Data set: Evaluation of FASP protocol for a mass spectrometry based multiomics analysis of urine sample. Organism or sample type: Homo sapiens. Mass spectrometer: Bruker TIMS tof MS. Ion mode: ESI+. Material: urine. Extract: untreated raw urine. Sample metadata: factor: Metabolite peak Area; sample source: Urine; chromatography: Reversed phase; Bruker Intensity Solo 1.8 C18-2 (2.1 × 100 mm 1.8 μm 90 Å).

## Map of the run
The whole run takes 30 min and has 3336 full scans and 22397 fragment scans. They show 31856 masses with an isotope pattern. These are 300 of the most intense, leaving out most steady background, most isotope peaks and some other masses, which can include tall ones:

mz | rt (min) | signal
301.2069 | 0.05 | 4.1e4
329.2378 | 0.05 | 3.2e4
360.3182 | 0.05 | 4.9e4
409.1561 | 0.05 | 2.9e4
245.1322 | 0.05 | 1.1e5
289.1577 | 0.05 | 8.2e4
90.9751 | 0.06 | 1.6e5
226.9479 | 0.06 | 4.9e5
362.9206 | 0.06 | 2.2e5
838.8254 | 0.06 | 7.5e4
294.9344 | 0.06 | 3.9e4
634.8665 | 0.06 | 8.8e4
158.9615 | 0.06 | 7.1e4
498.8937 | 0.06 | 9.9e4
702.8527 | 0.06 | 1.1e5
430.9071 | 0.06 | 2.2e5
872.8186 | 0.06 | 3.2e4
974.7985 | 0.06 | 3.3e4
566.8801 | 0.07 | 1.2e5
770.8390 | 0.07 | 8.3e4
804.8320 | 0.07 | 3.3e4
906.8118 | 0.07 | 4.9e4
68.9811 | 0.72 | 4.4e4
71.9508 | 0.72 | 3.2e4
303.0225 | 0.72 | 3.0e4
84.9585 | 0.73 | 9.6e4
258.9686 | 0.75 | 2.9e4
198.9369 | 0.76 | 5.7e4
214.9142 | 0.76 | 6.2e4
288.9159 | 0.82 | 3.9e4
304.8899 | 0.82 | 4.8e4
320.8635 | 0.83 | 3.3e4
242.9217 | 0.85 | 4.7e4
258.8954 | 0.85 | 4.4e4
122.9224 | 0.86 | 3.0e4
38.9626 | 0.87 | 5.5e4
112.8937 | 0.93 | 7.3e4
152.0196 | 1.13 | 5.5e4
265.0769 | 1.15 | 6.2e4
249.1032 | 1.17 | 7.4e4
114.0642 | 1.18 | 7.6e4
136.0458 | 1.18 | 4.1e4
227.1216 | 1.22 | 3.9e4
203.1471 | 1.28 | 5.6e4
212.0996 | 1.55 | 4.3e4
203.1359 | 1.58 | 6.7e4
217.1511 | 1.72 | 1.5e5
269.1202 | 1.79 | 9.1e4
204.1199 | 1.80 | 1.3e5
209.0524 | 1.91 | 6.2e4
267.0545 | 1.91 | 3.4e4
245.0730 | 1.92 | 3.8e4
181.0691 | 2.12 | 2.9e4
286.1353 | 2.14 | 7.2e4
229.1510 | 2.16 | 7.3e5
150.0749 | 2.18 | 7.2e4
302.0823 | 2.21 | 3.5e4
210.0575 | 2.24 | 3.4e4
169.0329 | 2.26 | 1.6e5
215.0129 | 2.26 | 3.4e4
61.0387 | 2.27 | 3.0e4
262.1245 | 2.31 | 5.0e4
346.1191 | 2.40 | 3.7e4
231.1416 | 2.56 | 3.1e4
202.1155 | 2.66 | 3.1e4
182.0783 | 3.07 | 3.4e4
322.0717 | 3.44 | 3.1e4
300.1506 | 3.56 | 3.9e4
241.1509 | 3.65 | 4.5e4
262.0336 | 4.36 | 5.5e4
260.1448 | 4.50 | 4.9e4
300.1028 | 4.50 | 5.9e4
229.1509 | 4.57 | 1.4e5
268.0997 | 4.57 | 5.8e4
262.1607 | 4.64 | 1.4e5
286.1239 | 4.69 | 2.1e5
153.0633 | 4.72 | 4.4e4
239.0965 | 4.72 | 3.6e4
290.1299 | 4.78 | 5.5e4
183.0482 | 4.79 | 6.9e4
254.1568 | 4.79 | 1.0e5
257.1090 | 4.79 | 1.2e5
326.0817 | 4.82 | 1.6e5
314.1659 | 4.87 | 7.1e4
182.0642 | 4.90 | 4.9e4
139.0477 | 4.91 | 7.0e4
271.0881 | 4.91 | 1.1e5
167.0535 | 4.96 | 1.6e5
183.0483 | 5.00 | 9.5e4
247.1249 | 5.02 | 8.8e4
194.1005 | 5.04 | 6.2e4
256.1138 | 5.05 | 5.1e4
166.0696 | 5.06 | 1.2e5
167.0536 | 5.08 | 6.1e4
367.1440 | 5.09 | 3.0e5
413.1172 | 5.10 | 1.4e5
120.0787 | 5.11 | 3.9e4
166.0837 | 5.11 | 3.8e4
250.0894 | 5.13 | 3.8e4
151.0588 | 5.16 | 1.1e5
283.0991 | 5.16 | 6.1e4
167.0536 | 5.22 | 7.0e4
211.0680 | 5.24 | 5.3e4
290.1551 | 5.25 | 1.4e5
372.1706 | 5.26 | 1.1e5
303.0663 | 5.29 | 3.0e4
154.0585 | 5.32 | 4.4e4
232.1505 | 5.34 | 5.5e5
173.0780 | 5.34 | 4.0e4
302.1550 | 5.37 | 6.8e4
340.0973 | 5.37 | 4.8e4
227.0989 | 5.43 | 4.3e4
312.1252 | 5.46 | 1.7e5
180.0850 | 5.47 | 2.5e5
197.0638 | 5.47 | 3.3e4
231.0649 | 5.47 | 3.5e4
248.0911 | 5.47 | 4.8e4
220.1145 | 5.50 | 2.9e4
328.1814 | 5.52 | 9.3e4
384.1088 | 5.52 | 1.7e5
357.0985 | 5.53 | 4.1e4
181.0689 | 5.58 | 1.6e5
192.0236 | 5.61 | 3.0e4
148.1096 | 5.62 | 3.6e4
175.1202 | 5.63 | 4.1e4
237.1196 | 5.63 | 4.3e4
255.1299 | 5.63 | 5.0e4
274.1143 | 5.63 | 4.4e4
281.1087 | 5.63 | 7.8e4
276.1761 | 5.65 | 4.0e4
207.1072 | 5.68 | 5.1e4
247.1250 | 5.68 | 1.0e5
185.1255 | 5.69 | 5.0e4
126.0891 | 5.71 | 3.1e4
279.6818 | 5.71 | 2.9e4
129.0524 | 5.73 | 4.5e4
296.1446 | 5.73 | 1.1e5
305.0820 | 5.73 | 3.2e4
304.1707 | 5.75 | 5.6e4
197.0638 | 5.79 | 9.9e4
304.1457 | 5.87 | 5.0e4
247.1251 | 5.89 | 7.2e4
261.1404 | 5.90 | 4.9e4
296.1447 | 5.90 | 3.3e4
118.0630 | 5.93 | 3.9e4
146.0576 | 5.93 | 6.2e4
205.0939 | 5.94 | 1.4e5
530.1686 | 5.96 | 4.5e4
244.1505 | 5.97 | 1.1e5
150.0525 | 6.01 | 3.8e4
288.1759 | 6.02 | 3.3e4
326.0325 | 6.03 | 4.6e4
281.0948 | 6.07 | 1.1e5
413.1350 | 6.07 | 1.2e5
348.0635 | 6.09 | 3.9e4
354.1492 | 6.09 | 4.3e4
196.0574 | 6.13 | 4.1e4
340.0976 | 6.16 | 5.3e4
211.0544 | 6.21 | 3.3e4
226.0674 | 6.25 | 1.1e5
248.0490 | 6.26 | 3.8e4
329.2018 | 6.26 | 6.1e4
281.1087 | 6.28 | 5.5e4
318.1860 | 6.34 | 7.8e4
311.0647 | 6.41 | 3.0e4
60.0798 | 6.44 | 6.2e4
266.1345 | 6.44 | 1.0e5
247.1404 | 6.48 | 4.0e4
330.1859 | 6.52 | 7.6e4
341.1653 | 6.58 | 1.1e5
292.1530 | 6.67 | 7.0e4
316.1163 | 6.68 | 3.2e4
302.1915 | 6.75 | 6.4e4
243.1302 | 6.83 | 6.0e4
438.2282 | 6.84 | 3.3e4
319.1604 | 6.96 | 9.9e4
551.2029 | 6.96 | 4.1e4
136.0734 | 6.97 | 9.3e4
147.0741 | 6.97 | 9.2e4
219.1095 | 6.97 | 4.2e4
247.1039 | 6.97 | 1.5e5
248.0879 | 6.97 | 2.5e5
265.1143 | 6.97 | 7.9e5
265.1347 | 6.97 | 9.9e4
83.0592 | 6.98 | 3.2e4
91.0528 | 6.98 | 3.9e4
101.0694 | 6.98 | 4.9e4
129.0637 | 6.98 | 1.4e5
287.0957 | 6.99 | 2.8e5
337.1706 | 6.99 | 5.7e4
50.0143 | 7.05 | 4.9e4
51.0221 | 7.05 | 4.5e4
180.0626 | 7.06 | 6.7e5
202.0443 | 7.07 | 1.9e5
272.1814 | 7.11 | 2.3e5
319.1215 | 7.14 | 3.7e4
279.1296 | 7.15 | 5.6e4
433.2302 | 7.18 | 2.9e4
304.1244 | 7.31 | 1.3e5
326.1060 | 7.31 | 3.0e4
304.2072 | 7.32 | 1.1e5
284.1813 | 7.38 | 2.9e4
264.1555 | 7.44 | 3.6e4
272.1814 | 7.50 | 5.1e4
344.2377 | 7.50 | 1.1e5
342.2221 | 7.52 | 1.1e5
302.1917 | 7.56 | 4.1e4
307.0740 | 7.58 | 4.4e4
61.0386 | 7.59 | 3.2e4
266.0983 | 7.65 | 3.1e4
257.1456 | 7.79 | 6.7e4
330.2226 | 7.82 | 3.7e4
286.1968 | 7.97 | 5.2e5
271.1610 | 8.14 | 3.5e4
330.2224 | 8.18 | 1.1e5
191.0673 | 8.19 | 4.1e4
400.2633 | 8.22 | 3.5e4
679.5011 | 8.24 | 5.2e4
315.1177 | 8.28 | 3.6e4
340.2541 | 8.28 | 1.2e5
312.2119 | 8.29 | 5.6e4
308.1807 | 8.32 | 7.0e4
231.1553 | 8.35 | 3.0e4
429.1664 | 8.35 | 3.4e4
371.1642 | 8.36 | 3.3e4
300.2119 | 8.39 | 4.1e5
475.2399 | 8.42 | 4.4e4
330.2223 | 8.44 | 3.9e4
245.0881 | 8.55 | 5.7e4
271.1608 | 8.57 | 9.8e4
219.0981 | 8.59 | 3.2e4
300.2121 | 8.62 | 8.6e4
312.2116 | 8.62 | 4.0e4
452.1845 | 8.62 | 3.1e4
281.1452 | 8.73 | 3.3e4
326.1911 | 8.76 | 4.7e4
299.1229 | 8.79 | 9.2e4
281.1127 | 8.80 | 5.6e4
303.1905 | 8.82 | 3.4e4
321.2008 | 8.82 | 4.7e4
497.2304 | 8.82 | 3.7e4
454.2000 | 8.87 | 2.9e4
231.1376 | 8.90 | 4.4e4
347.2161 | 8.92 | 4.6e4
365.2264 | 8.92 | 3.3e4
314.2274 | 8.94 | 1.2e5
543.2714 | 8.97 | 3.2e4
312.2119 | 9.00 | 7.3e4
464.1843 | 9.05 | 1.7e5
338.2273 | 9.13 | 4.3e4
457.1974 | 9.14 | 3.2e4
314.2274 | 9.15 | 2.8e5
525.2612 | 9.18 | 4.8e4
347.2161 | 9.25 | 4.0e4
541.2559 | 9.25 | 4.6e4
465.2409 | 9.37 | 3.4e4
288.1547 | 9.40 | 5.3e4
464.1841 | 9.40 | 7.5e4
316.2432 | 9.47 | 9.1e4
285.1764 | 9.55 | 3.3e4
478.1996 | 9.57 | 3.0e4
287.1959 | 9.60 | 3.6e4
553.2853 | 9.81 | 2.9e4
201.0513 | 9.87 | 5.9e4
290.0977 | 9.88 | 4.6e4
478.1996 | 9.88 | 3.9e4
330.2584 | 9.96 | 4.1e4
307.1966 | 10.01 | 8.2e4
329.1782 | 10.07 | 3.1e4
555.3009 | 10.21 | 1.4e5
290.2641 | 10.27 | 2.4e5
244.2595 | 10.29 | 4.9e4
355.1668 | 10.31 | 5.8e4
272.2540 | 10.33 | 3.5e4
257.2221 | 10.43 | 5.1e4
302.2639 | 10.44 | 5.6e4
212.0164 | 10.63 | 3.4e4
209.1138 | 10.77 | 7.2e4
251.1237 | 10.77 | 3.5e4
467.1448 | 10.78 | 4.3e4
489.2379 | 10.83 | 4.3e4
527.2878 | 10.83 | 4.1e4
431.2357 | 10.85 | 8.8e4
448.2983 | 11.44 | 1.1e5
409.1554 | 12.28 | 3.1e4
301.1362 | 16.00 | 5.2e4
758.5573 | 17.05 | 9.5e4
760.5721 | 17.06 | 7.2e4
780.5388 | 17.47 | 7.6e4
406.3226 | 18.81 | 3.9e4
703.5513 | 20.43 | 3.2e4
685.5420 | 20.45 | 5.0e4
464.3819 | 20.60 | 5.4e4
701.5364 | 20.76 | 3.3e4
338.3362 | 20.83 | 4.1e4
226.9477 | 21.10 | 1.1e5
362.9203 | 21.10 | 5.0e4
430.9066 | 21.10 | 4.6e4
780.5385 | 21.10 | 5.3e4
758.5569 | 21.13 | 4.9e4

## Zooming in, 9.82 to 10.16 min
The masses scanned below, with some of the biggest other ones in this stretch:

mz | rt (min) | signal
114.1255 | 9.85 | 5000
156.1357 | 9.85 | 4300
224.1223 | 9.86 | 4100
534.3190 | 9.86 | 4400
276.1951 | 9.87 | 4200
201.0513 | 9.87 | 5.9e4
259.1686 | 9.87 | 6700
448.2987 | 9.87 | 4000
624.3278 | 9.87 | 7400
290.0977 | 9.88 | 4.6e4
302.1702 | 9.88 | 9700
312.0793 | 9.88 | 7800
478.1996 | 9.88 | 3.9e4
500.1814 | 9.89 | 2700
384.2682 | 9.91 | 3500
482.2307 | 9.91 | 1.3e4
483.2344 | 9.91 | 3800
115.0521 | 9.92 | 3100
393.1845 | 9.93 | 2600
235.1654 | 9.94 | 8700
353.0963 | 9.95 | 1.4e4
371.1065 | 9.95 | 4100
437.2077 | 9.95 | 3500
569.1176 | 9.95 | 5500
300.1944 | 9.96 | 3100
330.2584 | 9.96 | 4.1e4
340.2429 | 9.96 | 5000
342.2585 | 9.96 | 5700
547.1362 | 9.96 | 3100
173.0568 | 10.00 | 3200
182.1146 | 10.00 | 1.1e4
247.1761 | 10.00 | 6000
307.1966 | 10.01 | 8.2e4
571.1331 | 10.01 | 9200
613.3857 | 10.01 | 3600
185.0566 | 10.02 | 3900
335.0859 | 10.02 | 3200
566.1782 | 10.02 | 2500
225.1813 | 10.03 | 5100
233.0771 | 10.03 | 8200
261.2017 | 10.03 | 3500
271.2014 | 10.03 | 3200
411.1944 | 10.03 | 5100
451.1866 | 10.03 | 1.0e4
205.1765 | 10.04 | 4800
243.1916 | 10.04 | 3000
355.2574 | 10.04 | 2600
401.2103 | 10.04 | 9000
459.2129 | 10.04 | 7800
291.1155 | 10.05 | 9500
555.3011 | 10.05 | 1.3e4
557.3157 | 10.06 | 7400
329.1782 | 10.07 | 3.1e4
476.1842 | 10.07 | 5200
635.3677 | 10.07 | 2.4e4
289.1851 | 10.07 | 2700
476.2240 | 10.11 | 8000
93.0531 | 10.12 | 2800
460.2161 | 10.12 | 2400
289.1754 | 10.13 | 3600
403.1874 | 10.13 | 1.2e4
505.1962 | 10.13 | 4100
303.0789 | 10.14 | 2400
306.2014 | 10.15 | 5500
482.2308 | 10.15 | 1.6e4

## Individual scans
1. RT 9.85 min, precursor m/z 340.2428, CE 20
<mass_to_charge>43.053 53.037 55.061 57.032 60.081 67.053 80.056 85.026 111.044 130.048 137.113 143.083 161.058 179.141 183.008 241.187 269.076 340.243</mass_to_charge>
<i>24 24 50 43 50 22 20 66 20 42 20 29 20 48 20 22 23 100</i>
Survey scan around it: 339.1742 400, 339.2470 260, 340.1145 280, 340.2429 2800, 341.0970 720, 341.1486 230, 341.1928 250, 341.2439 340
Best ion formula, uncertain: C19H34NO4+. This scan alone may not settle the call. (p = 0.81).
Peaks: 43.053: C3H7+ | 53.037: C4H5+ | 57.032: C3H5O+ | 60.081: C3H10N+ | 67.053: C5H7+ | 85.026: C4H5O2+ | 111.044: C6H7O2+ | 130.048: C5H8NO3+ | 143.083: C11H11+ | 161.058: C10H9O2+ | 179.141: C12H19O+ | 340.243: precursor

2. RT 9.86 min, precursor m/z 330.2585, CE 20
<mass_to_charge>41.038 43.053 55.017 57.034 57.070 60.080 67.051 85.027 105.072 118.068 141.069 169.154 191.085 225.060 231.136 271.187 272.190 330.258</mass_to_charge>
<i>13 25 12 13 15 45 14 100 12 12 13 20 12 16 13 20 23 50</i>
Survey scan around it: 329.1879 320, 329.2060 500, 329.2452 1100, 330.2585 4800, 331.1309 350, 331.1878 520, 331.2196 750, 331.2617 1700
Tentatively the lipid CAR 11:0 (C18H35NO4, [M+H]+). This scan alone may not settle the call. (p = 0.67).
Peaks: 41.038: C3H5+ | 43.053: C3H7+ | 55.017: C3H3O+ | 57.034: C3H5O+ | 57.070: C4H9+ | 60.080: C3H10N+ | 85.027: C4H5O2+ | 141.069: C11H9+ | 271.187: C15H27O4+ loss of C3H9N | 330.258: precursor

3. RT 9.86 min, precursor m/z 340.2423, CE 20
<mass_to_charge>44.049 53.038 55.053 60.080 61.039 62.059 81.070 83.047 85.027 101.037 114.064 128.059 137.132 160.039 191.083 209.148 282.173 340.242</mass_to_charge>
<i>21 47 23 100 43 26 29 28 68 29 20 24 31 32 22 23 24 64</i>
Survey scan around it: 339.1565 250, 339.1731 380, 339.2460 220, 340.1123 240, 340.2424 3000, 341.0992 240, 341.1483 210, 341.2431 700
Best ion formula, uncertain: C19H34NO4+. This scan alone may not settle the call. (p = 0.77).
Peaks: 44.049: C2H6N+ | 53.038: C4H5+ | 55.053: C4H7+ | 60.080: C3H10N+ | 62.059: C2H8NO+ | 81.070: C6H9+ | 85.027: C4H5O2+ | 101.037: C8H5+ | 137.132: C10H17+

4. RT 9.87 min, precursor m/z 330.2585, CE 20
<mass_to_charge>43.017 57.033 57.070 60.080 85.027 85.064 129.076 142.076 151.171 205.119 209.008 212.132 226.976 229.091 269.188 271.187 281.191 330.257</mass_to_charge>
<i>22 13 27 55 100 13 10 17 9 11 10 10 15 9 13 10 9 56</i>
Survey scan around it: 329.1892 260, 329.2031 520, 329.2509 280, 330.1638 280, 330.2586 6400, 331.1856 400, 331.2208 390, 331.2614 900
By mass alone: 60.080 C3H10N+, 57.070 C4H9+, 57.033 C3H5O+, 43.017 C2H3O+. Ranked ion formulas (unconfirmed): C18H36NO4+ 0.32. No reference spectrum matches.

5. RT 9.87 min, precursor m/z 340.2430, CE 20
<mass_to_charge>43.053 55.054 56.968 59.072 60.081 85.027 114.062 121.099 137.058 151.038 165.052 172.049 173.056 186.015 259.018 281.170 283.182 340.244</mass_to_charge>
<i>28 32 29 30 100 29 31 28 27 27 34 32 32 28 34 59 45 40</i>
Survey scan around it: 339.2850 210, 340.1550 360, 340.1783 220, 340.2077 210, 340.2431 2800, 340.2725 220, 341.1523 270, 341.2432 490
Tentatively the lipid CAR 12:2 (C19H33NO4, [M+H]+). This scan alone may not settle the call. (p = 0.52).
Peaks: 43.053: C3H7+ | 55.054: C4H7+ | 60.081: C3H10N+ | 85.027: C4H5O2+ | 121.099: C9H13+ | 137.058: C8H9O2+ | 151.038: C8H7O3+ | 281.170: C16H25O4+ loss of C3H9N | 340.244: precursor

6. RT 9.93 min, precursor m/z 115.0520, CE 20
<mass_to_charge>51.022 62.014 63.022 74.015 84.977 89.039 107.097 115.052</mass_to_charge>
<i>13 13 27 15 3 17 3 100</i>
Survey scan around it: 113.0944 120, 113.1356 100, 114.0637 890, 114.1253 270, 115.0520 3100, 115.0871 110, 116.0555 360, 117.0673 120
The ion is C9H7+. (p = 0.97).
Peaks: 51.022: C4H3+ loss of C5H4 | 63.022: C5H3+ loss of C4H4 | 89.039: C7H5+ loss of C2H2 | 115.052: precursor

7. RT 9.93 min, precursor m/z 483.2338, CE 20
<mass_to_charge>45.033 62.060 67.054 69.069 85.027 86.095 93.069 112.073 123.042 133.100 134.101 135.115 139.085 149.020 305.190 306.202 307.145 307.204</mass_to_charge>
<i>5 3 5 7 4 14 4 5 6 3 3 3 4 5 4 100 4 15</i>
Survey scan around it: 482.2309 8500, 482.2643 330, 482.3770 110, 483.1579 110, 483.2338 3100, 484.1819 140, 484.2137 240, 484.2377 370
By mass alone: 86.095 C5H12N+, 69.069 C5H9+, 45.033 C2H5O+. Formula: undetermined. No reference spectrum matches.

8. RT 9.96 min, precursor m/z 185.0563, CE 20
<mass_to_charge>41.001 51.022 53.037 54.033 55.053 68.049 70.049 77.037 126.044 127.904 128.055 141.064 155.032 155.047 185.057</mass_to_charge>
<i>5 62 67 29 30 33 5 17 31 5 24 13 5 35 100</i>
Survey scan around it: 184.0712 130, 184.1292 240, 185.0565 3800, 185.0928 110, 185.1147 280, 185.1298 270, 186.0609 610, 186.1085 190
Best ion formula, uncertain: C12H9O2+. This scan alone may not settle the call. (p = 0.79).
Peaks: 41.001: C2HO+ | 51.022: C4H3+ | 53.037: C4H5+ | 77.037: C6H5+ | 155.047: C11H7O+ loss of CH2O | 185.057: precursor

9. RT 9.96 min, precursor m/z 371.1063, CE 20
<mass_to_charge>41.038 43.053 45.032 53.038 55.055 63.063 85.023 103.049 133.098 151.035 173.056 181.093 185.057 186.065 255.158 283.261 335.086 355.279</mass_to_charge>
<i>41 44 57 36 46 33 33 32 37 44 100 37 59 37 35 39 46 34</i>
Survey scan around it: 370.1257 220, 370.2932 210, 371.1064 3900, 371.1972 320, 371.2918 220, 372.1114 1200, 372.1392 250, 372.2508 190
Neutral losses: 2 H2O to 335.086. By mass alone: 55.055 C4H7+, 45.032 C2H5O+, 43.053 C3H7+, 41.038 C3H5+. Ranked ion formulas (unconfirmed): C15H19N2O9+ 0.29. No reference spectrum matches.

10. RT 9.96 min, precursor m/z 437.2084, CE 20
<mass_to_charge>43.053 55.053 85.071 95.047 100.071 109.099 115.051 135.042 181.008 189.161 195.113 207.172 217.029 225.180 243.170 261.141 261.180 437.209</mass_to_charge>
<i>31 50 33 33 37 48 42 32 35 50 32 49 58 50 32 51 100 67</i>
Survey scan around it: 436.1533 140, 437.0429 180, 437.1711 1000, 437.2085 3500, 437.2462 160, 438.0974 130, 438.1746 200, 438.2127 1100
Neutral losses: C6H8O6 to 261.180. By mass alone: 55.053 C4H7+, 43.053 C3H7+. Formula: undetermined. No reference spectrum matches.

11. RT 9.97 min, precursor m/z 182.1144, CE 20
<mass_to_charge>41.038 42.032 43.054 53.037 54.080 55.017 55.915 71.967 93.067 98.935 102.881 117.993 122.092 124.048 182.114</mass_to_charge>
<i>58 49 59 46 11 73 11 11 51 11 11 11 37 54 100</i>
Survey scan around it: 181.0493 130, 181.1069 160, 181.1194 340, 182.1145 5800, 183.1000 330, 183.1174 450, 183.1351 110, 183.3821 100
By mass alone: 43.054 C3H7+, 42.032 C2H4N+, 41.038 C3H5+. Ranked ion formulas (unconfirmed): C10H16NO2+ 0.28. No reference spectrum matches.

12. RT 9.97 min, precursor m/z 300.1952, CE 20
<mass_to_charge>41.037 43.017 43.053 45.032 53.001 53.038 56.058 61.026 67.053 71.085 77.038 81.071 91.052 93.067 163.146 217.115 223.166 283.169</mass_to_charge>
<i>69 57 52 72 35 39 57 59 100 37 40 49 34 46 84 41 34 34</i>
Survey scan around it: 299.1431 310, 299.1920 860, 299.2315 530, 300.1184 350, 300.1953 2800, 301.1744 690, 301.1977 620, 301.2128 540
Neutral losses: NH3 to 283.169. Ranked ion formulas (unconfirmed): C19H26NO2+ 0.77. If C19H26NO2+: assigned ions: 283.169 C19H23O2+, 223.166 C14H23O2+, 163.146 C12H19+, 77.038 C6H5+, 71.085 C5H11+, 67.053 C5H7+, 53.038 C4H5+, 53.001 C3HO+, 45.032 C2H5O+, 43.053 C3H7+, 43.017 C2H3O+, 41.037 C3H5+. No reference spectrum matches.

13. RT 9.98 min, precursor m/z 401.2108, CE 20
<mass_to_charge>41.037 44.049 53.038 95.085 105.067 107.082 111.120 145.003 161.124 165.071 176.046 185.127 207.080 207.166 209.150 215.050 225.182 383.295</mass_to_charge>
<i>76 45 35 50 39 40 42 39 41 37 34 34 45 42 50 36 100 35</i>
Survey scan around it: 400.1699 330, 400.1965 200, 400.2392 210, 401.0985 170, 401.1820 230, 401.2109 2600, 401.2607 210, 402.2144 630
Best ion formula, uncertain: C20H33O8+. This scan alone may not settle the call. Some main peaks are unassigned, so the spectrum may be mixed.

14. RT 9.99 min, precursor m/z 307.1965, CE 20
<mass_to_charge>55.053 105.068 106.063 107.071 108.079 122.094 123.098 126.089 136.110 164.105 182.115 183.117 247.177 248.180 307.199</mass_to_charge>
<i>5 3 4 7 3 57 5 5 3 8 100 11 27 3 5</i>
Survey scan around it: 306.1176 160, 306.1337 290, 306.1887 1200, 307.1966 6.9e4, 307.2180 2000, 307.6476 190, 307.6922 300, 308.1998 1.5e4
Best ion formula, uncertain: C17H27N2O3+. (p = 0.51).
Peaks: 55.053: C4H7+ | 106.063: C7H8N+ | 107.071: C4H11O3+ | 122.094: C8H12N+ | 126.089: C7H12NO+ | 164.105: C10H14NO+ | 182.115: C10H16NO2+ | 247.177: C15H23N2O+ loss of C2H4O2 | 307.199: precursor

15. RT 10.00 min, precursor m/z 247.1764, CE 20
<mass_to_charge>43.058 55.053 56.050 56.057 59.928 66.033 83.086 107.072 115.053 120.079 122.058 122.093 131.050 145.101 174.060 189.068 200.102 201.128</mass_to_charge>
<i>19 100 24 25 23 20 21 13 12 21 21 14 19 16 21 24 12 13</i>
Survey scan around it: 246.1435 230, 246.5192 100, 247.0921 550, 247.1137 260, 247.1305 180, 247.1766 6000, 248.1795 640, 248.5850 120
Appears at about the same time as scan 14, which has this ion among its fragments, so it may be a piece broken off in the ion source. From this scan alone: By mass alone: 83.086 C6H11+, 56.050 C3H6N+, 55.053 C4H7+. Ranked ion formulas (unconfirmed): C15H23N2O+ 0.19. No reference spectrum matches.

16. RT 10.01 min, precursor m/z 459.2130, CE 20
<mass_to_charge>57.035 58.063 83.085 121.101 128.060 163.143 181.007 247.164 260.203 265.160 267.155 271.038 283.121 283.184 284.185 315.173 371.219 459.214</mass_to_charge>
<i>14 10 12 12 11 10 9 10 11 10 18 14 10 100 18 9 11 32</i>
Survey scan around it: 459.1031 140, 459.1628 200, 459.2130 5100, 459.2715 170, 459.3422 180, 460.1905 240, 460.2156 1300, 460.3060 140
Neutral losses: C6H8O6 to 283.184. By mass alone: 83.085 C6H11+, 58.063 C3H8N+, 57.035 C3H5O+. Ranked ion formulas (unconfirmed): C21H35N2O7S+ 0.10. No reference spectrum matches.

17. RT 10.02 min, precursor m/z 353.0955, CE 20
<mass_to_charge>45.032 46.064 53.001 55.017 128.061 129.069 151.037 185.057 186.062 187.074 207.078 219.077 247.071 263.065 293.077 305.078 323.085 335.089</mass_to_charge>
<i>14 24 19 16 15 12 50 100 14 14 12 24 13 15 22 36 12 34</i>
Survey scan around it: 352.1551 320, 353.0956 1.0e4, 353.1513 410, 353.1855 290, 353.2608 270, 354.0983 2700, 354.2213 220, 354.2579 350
Best ion formula, uncertain: C20H17O6+. This scan alone may not settle the call. (p = 0.79).
Peaks: 45.032: C2H5O+ | 53.001: C3HO+ | 55.017: C3H3O+ | 129.069: C10H9+ | 151.037: C8H7O3+ | 185.057: C12H9O2+ | 187.074: C12H11O2+ | 207.078: C15H11O+ | 219.077: C16H11O+ | 293.077: C18H13O4+ loss of C2H4O2 | 305.078: C19H13O4+ loss of CH4O2 | 335.089: C20H15O5+ loss of H2O

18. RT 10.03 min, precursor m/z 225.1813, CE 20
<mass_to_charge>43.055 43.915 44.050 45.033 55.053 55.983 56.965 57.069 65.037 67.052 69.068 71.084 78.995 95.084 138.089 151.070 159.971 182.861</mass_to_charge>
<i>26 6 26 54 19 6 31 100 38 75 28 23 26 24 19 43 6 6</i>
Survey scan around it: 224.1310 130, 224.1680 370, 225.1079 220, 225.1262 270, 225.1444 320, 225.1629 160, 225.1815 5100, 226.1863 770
Comes out with scan 13, whose fragments include this mass, so it may be a piece broken off in the ion source. From this scan alone: The ion is C14H25O2+. This scan alone may not settle the call. (p = 0.96).
Structure candidates for C14H24O2 [M+H]+, most likely first: Neryl butyrate, CCCC(=O)OCC=C(C)CCC=C(C)C, p=0.08 | 1,5-Dimethyl-1-vinylhex-4-enyl isobutyrate, C=CC(C)(CCC=C(C)C)OC(=O)C(C)C, p=0.07 | Linalyl butyrate, C=CC(C)(CCC=C(C)C)OC(=O)CCC, p=0.05 | none of these, p=0.80
Peaks: 43.055: C3H7+ | 45.033: C2H5O+ | 55.053: C4H7+ | 57.069: C4H9+ | 65.037: C5H5+ | 67.052: C5H7+ | 71.084: C5H11+ | 95.084: C7H11+

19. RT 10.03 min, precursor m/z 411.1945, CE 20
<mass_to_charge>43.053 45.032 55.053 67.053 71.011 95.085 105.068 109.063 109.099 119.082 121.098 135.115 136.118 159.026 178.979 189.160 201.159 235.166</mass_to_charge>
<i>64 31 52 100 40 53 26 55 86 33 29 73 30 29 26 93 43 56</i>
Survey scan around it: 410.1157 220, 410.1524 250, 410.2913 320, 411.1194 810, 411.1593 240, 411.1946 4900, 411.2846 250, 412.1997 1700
Best ion formula, uncertain: C21H31O8+. This scan alone may not settle the call. (p = 0.73).
Peaks: 43.053: C3H7+ | 45.032: C2H5O+ | 55.053: C4H7+ | 67.053: C5H7+ | 71.011: C3H3O2+ | 95.085: C7H11+ | 105.068: C8H9+ | 109.063: C7H9O+ | 109.099: C8H13+ | 135.115: C10H15+ | 159.026: C6H7O5+ | 178.979: C4H3O8+ | 235.166: C15H23O2+

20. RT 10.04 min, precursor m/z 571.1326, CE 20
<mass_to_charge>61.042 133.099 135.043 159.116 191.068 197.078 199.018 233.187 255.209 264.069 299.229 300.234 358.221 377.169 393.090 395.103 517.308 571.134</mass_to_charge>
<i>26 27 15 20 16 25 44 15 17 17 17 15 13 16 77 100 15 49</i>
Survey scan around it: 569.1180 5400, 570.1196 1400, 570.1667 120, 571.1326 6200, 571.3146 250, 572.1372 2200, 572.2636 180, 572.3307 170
Best ion formula, uncertain: C26H28NaO13+. This scan alone may not settle the call.

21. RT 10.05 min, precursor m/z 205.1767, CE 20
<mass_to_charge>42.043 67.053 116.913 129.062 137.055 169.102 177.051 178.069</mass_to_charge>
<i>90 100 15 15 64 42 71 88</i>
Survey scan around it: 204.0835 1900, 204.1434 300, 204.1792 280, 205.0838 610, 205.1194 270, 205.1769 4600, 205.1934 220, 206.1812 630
Best ion formula, uncertain: C11H25O3+. This scan alone may not settle the call. Some main peaks are unassigned, so the spectrum may be mixed.

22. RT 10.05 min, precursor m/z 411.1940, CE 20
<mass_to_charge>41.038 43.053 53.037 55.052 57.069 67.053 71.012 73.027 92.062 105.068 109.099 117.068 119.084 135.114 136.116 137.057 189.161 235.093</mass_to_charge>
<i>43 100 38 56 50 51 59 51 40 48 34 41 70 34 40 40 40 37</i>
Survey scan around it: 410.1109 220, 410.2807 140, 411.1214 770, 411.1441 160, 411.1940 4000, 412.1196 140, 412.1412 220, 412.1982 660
Best ion formula, uncertain: C21H31O8+. This scan alone may not settle the call. (p = 0.73).
Peaks: 41.038: C3H5+ | 43.053: C3H7+ | 53.037: C4H5+ | 57.069: C4H9+ | 67.053: C5H7+ | 71.012: C3H3O2+ | 73.027: C3H5O2+ | 105.068: C8H9+ | 109.099: C8H13+ | 117.068: C9H9+ | 119.084: C9H11+ | 137.057: C8H9O2+ | 189.161: C14H21+ | 235.093: C13H15O4+

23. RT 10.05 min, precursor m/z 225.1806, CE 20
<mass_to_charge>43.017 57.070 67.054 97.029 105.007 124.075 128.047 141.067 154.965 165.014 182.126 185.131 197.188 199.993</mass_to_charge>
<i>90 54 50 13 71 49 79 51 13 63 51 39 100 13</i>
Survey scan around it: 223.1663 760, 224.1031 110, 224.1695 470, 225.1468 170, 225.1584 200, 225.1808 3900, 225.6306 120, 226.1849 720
Elutes with scan 13, which has this ion among its fragments, so it may be a piece broken off in the ion source. From this scan alone: Best ion formula, uncertain: C14H25O2+. This scan alone may not settle the call. Some main peaks are unassigned, so the spectrum may be mixed.

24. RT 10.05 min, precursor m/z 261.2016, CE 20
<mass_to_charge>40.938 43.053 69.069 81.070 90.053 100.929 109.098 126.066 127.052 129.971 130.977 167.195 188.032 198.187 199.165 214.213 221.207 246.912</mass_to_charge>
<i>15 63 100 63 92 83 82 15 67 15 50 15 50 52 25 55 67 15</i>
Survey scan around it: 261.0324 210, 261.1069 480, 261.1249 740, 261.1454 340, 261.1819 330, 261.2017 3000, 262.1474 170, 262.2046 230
By mass alone: 69.069 C5H9+, 43.053 C3H7+. Formula: undetermined. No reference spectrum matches.

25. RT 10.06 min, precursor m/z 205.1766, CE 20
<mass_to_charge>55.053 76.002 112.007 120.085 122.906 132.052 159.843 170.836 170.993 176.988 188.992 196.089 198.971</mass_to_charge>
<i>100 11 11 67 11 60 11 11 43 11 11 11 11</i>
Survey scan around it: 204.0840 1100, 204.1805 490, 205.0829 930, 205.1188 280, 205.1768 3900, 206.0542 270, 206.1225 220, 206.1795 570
Best ion formula, uncertain: C11H25O3+. This scan alone may not settle the call. Some main peaks are unassigned, so the spectrum may be mixed.

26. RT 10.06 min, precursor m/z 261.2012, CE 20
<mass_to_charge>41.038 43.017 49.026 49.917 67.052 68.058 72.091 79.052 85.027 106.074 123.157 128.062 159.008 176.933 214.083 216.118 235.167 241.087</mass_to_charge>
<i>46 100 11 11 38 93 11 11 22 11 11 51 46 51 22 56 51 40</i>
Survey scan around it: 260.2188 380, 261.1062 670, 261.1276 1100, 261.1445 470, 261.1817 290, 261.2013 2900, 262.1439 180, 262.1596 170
By mass alone: 43.017 C2H3O+, 41.038 C3H5+. Formula: undetermined. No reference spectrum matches. The spectrum may be mixed.

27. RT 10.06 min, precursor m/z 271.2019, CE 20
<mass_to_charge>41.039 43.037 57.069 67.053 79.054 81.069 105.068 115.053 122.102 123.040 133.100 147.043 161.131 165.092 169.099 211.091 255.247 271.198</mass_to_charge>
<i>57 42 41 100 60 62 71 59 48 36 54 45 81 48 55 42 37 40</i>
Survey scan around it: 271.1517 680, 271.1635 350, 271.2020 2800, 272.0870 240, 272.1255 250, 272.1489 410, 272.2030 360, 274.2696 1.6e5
By mass alone: 57.069 C4H9+, 41.039 C3H5+. Ranked ion formulas (unconfirmed): C19H27O+ 0.25. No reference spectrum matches.

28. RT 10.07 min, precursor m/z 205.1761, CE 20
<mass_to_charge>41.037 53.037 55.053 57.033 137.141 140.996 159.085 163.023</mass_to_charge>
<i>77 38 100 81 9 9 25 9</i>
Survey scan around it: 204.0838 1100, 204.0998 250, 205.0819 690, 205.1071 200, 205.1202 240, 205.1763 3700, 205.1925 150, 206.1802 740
Tentatively the lipid MG O-8:0 (C11H24O3, [M+H]+). This scan alone may not settle the call. (p = 0.61).
Peaks: 41.037: C3H5+ | 53.037: C4H5+ | 55.053: C4H7+ | 57.033: C3H5O+

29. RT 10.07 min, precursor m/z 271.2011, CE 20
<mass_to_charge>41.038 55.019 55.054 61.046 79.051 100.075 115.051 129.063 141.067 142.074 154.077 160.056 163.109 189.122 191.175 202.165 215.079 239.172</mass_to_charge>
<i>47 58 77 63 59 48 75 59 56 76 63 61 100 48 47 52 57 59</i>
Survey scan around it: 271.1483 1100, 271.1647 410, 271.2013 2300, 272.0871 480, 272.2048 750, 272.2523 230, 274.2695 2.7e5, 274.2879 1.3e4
By mass alone: 55.054 C4H7+, 55.019 C3H3O+, 41.038 C3H5+. Ranked ion formulas (unconfirmed): C14H27N2O3+ 0.30. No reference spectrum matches.

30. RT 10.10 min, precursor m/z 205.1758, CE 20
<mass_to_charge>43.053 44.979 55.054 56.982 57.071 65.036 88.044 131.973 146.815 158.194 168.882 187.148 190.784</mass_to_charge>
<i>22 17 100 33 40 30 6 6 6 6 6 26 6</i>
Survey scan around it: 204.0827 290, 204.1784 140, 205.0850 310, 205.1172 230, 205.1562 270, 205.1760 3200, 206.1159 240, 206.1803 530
By mass alone: 57.071 C4H9+. Formula: undetermined. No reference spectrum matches.

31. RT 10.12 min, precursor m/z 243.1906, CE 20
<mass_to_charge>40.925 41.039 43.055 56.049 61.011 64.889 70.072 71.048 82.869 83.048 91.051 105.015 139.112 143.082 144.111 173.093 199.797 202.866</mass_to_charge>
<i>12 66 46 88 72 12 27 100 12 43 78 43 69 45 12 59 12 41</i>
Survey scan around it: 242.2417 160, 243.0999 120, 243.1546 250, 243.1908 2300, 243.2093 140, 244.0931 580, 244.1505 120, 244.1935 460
By mass alone: 56.049 C3H6N+, 43.055 C3H7+, 41.039 C3H5+. Formula: undetermined. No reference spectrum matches.

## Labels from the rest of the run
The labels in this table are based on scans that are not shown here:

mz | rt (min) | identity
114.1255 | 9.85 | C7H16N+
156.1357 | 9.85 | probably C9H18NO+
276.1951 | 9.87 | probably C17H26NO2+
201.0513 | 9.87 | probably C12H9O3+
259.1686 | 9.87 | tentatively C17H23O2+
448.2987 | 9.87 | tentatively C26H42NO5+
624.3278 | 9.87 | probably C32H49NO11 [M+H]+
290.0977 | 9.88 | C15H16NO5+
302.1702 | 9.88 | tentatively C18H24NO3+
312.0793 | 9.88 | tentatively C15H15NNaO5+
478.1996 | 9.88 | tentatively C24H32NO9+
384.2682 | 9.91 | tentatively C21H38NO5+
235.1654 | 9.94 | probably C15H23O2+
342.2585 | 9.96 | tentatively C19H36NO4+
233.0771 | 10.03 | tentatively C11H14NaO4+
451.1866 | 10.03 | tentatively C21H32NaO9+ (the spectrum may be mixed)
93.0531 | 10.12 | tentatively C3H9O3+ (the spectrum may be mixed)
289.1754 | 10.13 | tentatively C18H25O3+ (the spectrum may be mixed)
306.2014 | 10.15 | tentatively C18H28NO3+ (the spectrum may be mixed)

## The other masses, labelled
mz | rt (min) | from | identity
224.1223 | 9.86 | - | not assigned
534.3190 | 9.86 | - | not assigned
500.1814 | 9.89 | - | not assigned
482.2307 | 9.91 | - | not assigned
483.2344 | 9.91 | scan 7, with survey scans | probably an isotope peak of 482.2307
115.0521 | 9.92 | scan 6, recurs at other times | C9H7+ (perhaps background, or a peak's tail)
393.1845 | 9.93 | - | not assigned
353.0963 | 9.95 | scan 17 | tentatively C20H17O6+
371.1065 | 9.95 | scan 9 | not assigned
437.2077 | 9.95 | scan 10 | not assigned
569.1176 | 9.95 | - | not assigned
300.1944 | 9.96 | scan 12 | not assigned
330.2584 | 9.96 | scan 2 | tentatively CAR 11:0, C18H35NO4 [M+H]+
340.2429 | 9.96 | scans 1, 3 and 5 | tentatively CAR 12:2, C19H33NO4 [M+H]+
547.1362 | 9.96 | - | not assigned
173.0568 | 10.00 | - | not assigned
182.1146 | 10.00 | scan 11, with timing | probably an in-source fragment of the molecule that gives 307.1966 (tentatively C17H27N2O3+)
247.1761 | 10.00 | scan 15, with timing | probably an in-source fragment of the molecule that gives 307.1966 (tentatively C17H27N2O3+)
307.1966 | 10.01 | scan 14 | tentatively C17H27N2O3+
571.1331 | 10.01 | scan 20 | tentatively C26H28NaO13+
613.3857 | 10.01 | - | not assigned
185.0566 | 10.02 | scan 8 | tentatively C12H9O2+
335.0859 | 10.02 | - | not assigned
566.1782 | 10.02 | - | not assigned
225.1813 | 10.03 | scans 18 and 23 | probably C14H25O2+
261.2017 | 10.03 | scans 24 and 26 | not assigned
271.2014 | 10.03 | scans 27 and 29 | not assigned
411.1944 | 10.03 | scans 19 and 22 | tentatively C21H31O8+
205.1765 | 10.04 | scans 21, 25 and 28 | tentatively MG O-8:0, C11H24O3 [M+H]+
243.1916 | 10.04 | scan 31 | not assigned
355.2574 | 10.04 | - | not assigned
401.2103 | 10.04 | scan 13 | tentatively C20H33O8+ (the spectrum may be mixed)
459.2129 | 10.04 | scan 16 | not assigned
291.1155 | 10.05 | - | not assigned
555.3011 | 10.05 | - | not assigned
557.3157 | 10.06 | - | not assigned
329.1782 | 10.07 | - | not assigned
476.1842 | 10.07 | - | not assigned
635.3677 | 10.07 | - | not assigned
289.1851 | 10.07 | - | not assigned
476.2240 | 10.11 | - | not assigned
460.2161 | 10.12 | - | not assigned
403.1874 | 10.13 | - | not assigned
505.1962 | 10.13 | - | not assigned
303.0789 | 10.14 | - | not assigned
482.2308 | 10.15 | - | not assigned